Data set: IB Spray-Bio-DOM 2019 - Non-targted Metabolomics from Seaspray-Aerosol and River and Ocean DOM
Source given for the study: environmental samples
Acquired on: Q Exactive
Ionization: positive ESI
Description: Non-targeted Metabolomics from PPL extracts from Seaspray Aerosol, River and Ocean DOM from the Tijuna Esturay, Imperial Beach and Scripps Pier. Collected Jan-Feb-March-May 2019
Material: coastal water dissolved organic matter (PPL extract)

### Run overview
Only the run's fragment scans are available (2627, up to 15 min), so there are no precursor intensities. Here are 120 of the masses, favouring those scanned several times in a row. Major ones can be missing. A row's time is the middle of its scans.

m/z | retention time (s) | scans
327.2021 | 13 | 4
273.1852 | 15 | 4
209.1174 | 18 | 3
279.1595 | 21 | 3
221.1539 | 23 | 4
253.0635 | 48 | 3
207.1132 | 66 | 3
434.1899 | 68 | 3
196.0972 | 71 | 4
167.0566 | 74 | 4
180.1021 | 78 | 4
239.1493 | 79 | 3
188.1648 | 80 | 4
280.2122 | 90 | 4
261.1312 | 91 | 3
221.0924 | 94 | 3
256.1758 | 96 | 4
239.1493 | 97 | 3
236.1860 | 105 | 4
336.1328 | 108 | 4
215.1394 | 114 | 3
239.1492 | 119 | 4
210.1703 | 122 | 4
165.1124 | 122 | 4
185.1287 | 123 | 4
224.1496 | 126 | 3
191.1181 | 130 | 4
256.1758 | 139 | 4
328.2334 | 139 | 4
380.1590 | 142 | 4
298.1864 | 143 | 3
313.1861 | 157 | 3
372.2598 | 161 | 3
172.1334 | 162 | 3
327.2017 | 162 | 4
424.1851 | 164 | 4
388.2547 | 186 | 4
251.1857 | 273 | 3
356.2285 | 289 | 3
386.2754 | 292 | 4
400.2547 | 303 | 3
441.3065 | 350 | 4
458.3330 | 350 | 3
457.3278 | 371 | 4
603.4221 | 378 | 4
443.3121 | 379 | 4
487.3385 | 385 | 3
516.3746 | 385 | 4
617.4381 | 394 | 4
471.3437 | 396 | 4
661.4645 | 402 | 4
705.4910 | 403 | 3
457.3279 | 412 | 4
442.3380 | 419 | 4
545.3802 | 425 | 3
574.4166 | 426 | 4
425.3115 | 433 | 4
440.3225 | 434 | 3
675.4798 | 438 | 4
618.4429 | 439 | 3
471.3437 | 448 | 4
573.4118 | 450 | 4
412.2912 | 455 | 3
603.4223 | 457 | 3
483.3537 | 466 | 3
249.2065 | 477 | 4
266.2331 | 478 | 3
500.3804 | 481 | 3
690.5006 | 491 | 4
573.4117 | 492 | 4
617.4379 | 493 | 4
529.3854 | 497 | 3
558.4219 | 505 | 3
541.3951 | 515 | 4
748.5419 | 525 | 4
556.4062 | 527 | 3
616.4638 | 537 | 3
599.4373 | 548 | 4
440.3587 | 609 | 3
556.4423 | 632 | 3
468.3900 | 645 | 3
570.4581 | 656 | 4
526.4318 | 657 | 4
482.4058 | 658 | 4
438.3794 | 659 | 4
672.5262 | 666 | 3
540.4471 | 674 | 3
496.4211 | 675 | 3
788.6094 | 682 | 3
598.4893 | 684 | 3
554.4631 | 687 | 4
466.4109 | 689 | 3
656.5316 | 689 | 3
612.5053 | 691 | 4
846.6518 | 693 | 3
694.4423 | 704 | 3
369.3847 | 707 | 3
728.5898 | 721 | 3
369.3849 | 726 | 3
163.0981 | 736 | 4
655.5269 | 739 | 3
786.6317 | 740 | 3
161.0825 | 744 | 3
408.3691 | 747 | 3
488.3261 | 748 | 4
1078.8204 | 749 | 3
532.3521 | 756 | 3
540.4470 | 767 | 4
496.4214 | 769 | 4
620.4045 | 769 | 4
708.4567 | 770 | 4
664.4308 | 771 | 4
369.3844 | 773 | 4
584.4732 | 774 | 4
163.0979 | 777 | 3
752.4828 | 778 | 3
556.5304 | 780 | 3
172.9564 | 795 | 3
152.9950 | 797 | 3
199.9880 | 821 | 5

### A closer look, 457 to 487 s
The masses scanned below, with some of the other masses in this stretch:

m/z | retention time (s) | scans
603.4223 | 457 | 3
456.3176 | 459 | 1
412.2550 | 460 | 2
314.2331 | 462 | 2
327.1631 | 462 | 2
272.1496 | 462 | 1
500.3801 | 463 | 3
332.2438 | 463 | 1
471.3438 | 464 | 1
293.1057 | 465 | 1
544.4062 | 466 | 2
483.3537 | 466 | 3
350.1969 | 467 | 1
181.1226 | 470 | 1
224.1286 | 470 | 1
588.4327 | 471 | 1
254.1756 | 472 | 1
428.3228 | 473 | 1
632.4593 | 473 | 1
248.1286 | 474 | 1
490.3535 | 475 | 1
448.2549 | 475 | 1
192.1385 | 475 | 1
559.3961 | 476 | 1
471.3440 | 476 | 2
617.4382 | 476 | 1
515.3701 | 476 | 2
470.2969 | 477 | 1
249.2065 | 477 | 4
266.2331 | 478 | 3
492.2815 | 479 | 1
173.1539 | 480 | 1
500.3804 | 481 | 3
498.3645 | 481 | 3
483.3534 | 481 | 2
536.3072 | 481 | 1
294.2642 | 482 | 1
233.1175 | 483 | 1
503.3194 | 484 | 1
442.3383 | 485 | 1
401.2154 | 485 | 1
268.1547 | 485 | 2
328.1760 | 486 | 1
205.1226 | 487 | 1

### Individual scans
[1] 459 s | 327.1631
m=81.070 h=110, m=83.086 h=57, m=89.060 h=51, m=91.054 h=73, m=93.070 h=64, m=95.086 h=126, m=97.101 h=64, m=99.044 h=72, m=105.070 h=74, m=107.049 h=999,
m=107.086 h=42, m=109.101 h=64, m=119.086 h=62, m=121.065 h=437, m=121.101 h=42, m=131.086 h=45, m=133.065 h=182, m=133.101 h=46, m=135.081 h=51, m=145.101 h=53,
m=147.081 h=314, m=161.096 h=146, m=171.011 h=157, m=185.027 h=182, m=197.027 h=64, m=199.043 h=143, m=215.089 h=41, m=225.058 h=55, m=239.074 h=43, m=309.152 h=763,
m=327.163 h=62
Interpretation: Tentative composition C17H27O4S+.
Annotated peaks: 81.070: C6H9+; 83.086: C6H11+; 91.054: C7H7+; 93.070: C7H9+; 95.086: C7H11+; 97.101: C7H13+; 99.044: C5H7O2+; 105.070: C8H9+; 107.049: C7H7O+; 107.086: C8H11+; 109.101: C8H13+; 119.086: C9H11+; 121.065: C8H9O+; 121.101: C9H13+; 131.086: C10H11+; 133.065: C9H9O+; 135.081: C9H11O+; 145.101: C11H13+; 147.081: C10H11O+; 161.096: C11H13O+; 171.011: C7H7O3S+; 185.027: C8H9O3S+; 197.027: C9H9O3S+; 199.043: C9H11O3S+; 215.089: C14H15S+; 225.058: C11H13O3S+; 239.074: C12H15O3S+; 309.152: C17H25O3S+; 327.163: C17H27O4S+ precursor

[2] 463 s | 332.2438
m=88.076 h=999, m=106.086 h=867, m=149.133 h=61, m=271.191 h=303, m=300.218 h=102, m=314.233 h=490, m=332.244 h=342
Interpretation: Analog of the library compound (O=C(CCCCCCCCCO)N(CCO)CCO); mass difference +56.0262, +C3H4O. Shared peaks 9, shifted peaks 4. Formula C17H33NO5, [M+H]+. The link is tentative.
Annotated peaks: 88.076: C4H10NO+; 106.086: C4H12NO2+; 271.191: C15H27O4+; 314.233: C17H32NO4+; 332.244: C17H34NO5+ precursor

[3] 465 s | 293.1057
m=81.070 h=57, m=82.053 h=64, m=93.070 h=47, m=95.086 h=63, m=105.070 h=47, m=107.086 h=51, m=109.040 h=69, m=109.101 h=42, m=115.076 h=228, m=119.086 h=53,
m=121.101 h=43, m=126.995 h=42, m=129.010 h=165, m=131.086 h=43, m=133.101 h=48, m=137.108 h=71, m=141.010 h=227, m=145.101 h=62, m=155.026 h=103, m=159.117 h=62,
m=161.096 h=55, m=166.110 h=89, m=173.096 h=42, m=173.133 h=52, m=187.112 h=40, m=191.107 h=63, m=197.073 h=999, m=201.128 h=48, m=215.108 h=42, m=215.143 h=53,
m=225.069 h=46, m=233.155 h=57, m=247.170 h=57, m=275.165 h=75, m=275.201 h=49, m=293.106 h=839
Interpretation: [M+H]+ of C15H17ClN2O2: Climbazole, CC(C)(C)C(=O)C(Oc1ccc(Cl)cc1)n1ccnc1, or an isomer much like it.
Annotated peaks: 81.070: C6H9+; 93.070: C7H9+; 95.086: C7H11+; 105.070: C8H9+; 107.086: C8H11+; 109.040: C5H5N2O+; 109.101: C8H13+; 115.076: C6H11O2+; 119.086: C9H11+; 121.101: C9H13+; 126.995: C6H4ClO+; 129.010: C6H6ClO+; 131.086: C10H11+; 137.108: C8H13N2+; 141.010: C7H6ClO+; 145.101: C11H13+; 155.026: C8H8ClO+; 159.117: C12H15+; 161.096: C11H13O+; 173.096: C12H13O+; 173.133: C13H17+; 187.112: C13H15O+; 191.107: C12H15O2+; 197.073: C11H14ClO+; 201.128: C14H17O+; 215.108: C14H15O2+; 225.069: C12H14ClO2+; 293.106: C15H18ClN2O2+ precursor
Possible structures for C15H17ClN2O2 [M+H]+ (probability): Climbazole, CC(C)(C)C(=O)C(Oc1ccc(Cl)cc1)n1ccnc1: 50%; something else: 50%

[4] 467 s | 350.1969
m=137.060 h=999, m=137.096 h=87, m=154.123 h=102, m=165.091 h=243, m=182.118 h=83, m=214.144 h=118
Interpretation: The ion is C19H28NO5+. Class: Phenols.
Annotated peaks: 137.060: C8H9O2+; 137.096: C9H13O+; 154.123: C9H16NO+; 165.091: C10H13O2+; 182.118: C10H16NO2+; 214.144: C11H20NO3+

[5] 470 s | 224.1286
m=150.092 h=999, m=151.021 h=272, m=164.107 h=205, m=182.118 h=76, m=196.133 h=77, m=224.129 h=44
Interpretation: Tentative composition C12H18NO3+.
Annotated peaks: 150.092: C9H12NO+; 164.107: C10H14NO+; 182.118: C10H16NO2+; 196.133: C11H18NO2+; 224.129: C12H18NO3+ precursor

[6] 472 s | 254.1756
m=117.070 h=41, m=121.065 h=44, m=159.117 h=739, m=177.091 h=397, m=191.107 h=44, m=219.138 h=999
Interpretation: C14H24NO3+; most likely C14H20O3 as [M+NH4]+. No structure assigned. Class: Prenol lipids.
Annotated peaks: 117.070: C9H9+; 121.065: C8H9O+; 159.117: C12H15+; 177.091: C11H13O2+; 191.107: C12H15O2+; 219.138: C14H19O2+

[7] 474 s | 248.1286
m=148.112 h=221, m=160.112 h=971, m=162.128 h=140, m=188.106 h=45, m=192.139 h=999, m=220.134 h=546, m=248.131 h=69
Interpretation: The ion is C14H18NO3+.
Annotated peaks: 148.112: C10H14N+; 160.112: C11H14N+; 162.128: C11H16N+; 192.139: C12H18NO+; 220.134: C13H18NO2+; 248.131: C14H18NO3+ precursor

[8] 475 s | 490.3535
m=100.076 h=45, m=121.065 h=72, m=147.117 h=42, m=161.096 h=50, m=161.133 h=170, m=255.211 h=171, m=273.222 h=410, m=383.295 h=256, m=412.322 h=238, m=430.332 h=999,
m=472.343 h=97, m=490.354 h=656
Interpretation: The ion is C29H48NO5+. Class: Steroids and steroid derivatives.
Annotated peaks: 100.076: C5H10NO+; 121.065: C8H9O+; 147.117: C11H15+; 161.096: C11H13O+; 161.133: C12H17+; 255.211: C19H27+; 273.222: C19H29O+; 383.295: C26H39O2+; 412.322: C27H42NO2+; 430.332: C27H44NO3+; 472.343: C29H46NO4+; 490.354: C29H48NO5+ precursor

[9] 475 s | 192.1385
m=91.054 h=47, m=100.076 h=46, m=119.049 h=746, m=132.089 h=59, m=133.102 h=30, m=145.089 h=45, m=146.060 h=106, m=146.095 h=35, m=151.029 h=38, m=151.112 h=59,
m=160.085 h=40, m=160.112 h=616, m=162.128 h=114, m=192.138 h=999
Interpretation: C12H18NO+; most likely C12H17NO as [M+H]+. No structure assigned.
Annotated peaks: 91.054: C7H7+; 100.076: C5H10NO+; 119.049: C8H7O+; 151.112: C10H15O+; 160.112: C11H14N+; 162.128: C11H16N+; 192.138: C12H18NO+ precursor
Possible structures for C12H17NO [M+H]+ (probability): DEET, CCN(CC)C(=O)c1cccc(C)c1: 25%; something else: 75%

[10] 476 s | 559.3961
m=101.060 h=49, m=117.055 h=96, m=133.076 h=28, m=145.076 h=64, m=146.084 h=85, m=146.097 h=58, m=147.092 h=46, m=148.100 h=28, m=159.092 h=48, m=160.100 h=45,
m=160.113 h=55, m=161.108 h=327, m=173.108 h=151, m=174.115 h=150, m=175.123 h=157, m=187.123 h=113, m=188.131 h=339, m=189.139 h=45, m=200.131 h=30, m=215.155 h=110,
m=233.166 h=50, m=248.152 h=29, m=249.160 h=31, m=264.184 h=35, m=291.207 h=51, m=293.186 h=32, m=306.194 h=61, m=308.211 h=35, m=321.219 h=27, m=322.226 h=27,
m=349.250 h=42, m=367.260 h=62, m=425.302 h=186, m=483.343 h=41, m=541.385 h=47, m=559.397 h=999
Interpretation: Neutral losses: H2O to 541.385. Candidate ion formulas, none certain: C29H55N2O8+, score 0.85. The first would be C29H54N2O8 as [M+H]+. If C29H55N2O8+: fragments: 541.385 C29H53N2O7+, 483.343 C26H47N2O6+, 425.302 C23H41N2O5+, 367.260 C20H35N2O4+, 293.186 C16H25N2O3+, 291.207 C17H27N2O2+, 249.160 C14H21N2O2+, 233.166 C14H21N2O+, 215.155 C14H19N2+, 189.139 C12H17N2+, 187.123 C12H15N2+, 175.123 C11H15N2+, 173.108 C11H13N2+, 161.108 C10H13N2+, 160.113 C11H14N+, 159.092 C10H11N2+, 147.092 C9H11N2+, 146.097 C10H12N+, 145.076 C9H9N2+, 117.055 C5H9O3+, 101.060 C5H9O2+. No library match.

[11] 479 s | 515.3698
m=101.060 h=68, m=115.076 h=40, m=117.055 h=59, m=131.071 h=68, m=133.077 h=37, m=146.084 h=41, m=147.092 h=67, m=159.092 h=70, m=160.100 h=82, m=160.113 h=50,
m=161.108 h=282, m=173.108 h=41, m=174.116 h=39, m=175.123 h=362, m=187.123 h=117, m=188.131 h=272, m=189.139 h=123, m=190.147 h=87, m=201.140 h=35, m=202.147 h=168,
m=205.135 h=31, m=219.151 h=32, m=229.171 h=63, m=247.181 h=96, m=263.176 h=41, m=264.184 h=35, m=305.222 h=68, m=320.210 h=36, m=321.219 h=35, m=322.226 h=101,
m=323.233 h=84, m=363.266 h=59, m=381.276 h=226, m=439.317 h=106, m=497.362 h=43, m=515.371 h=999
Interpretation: Level 4: C27H50N2O7 | [M+H]+.
Annotated peaks: 101.060: C5H9O2+; 115.076: C6H11O2+; 117.055: C5H9O3+; 131.071: C6H11O3+; 146.084: C9H10N2+•; 147.092: C9H11N2+; 159.092: C10H11N2+; 160.100: C10H12N2+•; 160.113: C11H14N+; 161.108: C10H13N2+; 173.108: C11H13N2+; 174.116: C11H14N2+•; 175.123: C11H15N2+; 187.123: C12H15N2+; 188.131: C12H16N2+•; 189.139: C12H17N2+; 190.147: C12H18N2+•; 202.147: C13H18N2+•; 229.171: C15H21N2+; 247.181: C15H23N2O+; 263.176: C15H23N2O2+; 322.226: C18H30N2O3+•; 323.233: C18H31N2O3+; 381.276: C21H37N2O4+; 439.317: C24H43N2O5+; 515.371: C27H51N2O7+ precursor

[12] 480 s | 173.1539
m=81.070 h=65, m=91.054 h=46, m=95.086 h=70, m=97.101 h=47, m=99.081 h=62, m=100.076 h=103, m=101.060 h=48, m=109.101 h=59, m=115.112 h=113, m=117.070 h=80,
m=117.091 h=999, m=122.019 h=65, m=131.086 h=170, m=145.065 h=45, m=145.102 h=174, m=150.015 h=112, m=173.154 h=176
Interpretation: C10H21O2+; most likely C10H20O2 as [M+H]+. No structure assigned.
Annotated peaks: 81.070: C6H9+; 95.086: C7H11+; 97.101: C7H13+; 99.081: C6H11O+; 101.060: C5H9O2+; 109.101: C8H13+; 115.112: C7H15O+; 117.091: C6H13O2+; 173.154: C10H21O2+ precursor

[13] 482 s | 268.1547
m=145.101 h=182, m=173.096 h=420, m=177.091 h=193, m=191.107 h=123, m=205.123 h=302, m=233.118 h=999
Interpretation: The ion is C14H22NO4+.
Annotated peaks: 145.101: C11H13+; 173.096: C12H13O+; 177.091: C11H13O2+; 191.107: C12H15O2+; 205.123: C13H17O2+; 233.118: C14H17O3+

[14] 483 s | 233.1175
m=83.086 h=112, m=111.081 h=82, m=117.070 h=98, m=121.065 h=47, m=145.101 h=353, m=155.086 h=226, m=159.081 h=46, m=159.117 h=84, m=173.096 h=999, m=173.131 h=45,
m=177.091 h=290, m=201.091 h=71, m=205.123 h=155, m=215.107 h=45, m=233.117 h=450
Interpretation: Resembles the [M+H-H2O]+ spectrum of Ibuprofen carboxy acid (CC(Cc1ccc(C(C)C(=O)O)cc1)C(=O)O, m/z 219.1016); the precursor differs by +CH2. (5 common, 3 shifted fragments) Ion formula C14H17O3+. The formula is firmer than the structure.
Annotated peaks: 117.070: C9H9+; 121.065: C8H9O+; 145.101: C11H13+; 155.086: C12H11+; 159.117: C12H15+; 173.096: C12H13O+; 177.091: C11H13O2+; 201.091: C13H13O2+; 205.123: C13H17O2+; 215.107: C14H15O2+; 233.117: C14H17O3+ precursor

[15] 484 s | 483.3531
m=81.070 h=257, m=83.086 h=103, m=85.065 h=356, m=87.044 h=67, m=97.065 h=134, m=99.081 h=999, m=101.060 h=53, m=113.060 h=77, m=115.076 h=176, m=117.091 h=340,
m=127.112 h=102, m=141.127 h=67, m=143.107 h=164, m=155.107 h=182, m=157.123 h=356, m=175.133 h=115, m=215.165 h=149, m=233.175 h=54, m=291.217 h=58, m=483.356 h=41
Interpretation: C24H51O9+; most likely C24H50O9 as [M+H]+. No structure assigned. Class: Organooxygen compounds.
Annotated peaks: 81.070: C6H9+; 83.086: C6H11+; 85.065: C5H9O+; 87.044: C4H7O2+; 97.065: C6H9O+; 99.081: C6H11O+; 101.060: C5H9O2+; 113.060: C6H9O2+; 115.076: C6H11O2+; 117.091: C6H13O2+; 127.112: C8H15O+; 141.127: C9H17O+; 143.107: C8H15O2+; 155.107: C9H15O2+; 157.123: C9H17O2+; 175.133: C9H19O3+; 215.165: C12H23O3+; 233.175: C12H25O4+; 291.217: C15H31O5+; 483.356: C24H51O9+ precursor
Possible structures for C24H50O9 [M+H]+ (probability): PPG (8), CC(O)COC(C)COC(C)COC(C)COC(C)COC(C)COC(C)COC(C)CO: 10%; OCCCOCCCOCCCOCCCOCCCOCCCOCCCOCCCO: 4%; something else: 86%

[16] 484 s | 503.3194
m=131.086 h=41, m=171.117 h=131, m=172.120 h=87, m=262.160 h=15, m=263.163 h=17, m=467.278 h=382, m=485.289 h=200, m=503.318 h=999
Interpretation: The ion is C24H48NaO9+. Another ion of the same compound would help confirm this.

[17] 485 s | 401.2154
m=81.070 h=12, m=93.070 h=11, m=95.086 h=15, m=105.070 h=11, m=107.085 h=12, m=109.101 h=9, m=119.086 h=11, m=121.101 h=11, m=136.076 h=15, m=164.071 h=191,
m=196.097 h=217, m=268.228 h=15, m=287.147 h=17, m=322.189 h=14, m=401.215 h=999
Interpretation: Tentative composition C18H34NaO8+. Another ion of the same compound would help confirm this.

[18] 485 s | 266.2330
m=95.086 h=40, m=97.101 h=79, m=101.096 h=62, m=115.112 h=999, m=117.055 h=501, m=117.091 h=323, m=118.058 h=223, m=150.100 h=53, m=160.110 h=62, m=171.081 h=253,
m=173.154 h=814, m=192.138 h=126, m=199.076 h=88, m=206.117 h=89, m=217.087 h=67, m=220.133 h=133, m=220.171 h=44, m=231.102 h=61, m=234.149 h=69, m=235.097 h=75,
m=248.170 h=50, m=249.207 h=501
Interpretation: C13H32NO4+; most likely C13H28O4 as [M+NH4]+. No structure assigned. Class: Organooxygen compounds.
Annotated peaks: 95.086: C7H11+; 97.101: C7H13+; 101.096: C6H13O+; 115.112: C7H15O+; 117.055: C5H9O3+; 117.091: C6H13O2+; 173.154: C10H21O2+; 249.207: C13H29O4+

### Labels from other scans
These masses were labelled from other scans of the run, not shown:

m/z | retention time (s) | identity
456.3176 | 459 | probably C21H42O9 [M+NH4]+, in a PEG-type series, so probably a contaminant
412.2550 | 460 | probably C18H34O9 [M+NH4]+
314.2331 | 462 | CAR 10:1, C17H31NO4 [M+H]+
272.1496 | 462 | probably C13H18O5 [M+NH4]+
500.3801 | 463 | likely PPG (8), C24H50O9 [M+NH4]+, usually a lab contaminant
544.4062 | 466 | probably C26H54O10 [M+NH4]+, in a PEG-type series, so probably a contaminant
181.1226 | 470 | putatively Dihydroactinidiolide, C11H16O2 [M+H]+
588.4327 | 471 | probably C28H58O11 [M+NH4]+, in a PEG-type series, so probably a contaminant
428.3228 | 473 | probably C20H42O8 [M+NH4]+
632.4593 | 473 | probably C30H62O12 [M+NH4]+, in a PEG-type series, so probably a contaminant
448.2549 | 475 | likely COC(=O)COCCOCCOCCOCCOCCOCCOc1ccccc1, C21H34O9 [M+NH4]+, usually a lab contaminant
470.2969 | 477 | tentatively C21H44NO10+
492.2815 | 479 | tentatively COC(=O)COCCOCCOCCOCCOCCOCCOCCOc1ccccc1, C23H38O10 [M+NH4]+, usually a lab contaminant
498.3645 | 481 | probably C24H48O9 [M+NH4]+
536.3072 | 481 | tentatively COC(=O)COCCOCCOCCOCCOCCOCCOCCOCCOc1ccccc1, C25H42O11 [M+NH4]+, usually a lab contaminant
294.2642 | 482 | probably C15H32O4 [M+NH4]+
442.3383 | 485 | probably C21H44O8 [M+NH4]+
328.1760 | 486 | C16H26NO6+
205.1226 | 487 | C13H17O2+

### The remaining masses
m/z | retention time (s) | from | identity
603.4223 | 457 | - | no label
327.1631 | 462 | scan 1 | tentatively C17H27O4S+
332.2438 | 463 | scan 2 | probably C17H33NO5 [M+H]+
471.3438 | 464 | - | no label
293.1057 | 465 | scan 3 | Climbazole or an isomer, C15H17ClN2O2 [M+H]+
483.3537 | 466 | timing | probably [M+H]+ of the molecule that gives 500.3801 (likely PPG (8)), usually a lab contaminant
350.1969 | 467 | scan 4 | C19H28NO5+
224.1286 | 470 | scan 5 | tentatively C12H18NO3+
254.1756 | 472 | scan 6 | probably C14H20O3 [M+NH4]+
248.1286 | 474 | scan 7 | C14H18NO3+
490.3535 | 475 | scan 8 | C29H48NO5+
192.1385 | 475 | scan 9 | probably C12H17NO [M+H]+
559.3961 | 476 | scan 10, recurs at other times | no label (perhaps background, or a peak's tail)
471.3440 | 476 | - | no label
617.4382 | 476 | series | probably a PEG-type polymer or detergent, in a series with steps of C2H4O
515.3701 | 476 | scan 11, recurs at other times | probably C27H50N2O7 [M+H]+ (perhaps background, or a peak's tail)
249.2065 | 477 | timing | probably [M+H]+ of the molecule that gives 266.2331 (C13H28O4)
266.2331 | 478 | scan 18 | probably C13H28O4 [M+NH4]+
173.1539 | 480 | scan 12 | probably C10H20O2 [M+H]+
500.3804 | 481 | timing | probably [M+NH4]+ of the molecule that gives 483.3534 (C24H50O9)
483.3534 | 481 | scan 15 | probably C24H50O9 [M+H]+
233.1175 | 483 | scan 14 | C14H17O3+
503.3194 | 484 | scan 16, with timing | probably [M+Na]+ of the molecule that gives 498.3645 (C24H48O9)
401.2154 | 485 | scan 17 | tentatively C18H34NaO8+
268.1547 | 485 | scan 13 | C14H22NO4+

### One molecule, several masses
- At 463 s, 2 masses probably come from one molecule, likely PPG (8) (C24H50O9), usually a lab contaminant: 500.3801 [M+NH4]+ and 483.3537 [M+H]+.
- At 478 s, 2 masses probably come from one molecule, C13H28O4: 266.2331 [M+NH4]+ and 249.2065 [M+H]+.
- At 481 s, 2 masses probably come from one molecule, C24H48O9: 498.3645 [M+NH4]+ and 503.3194 [M+Na]+.
- At 481 s, 2 masses probably come from one molecule, C24H50O9: 483.3534 [M+H]+ and 500.3804 [M+NH4]+.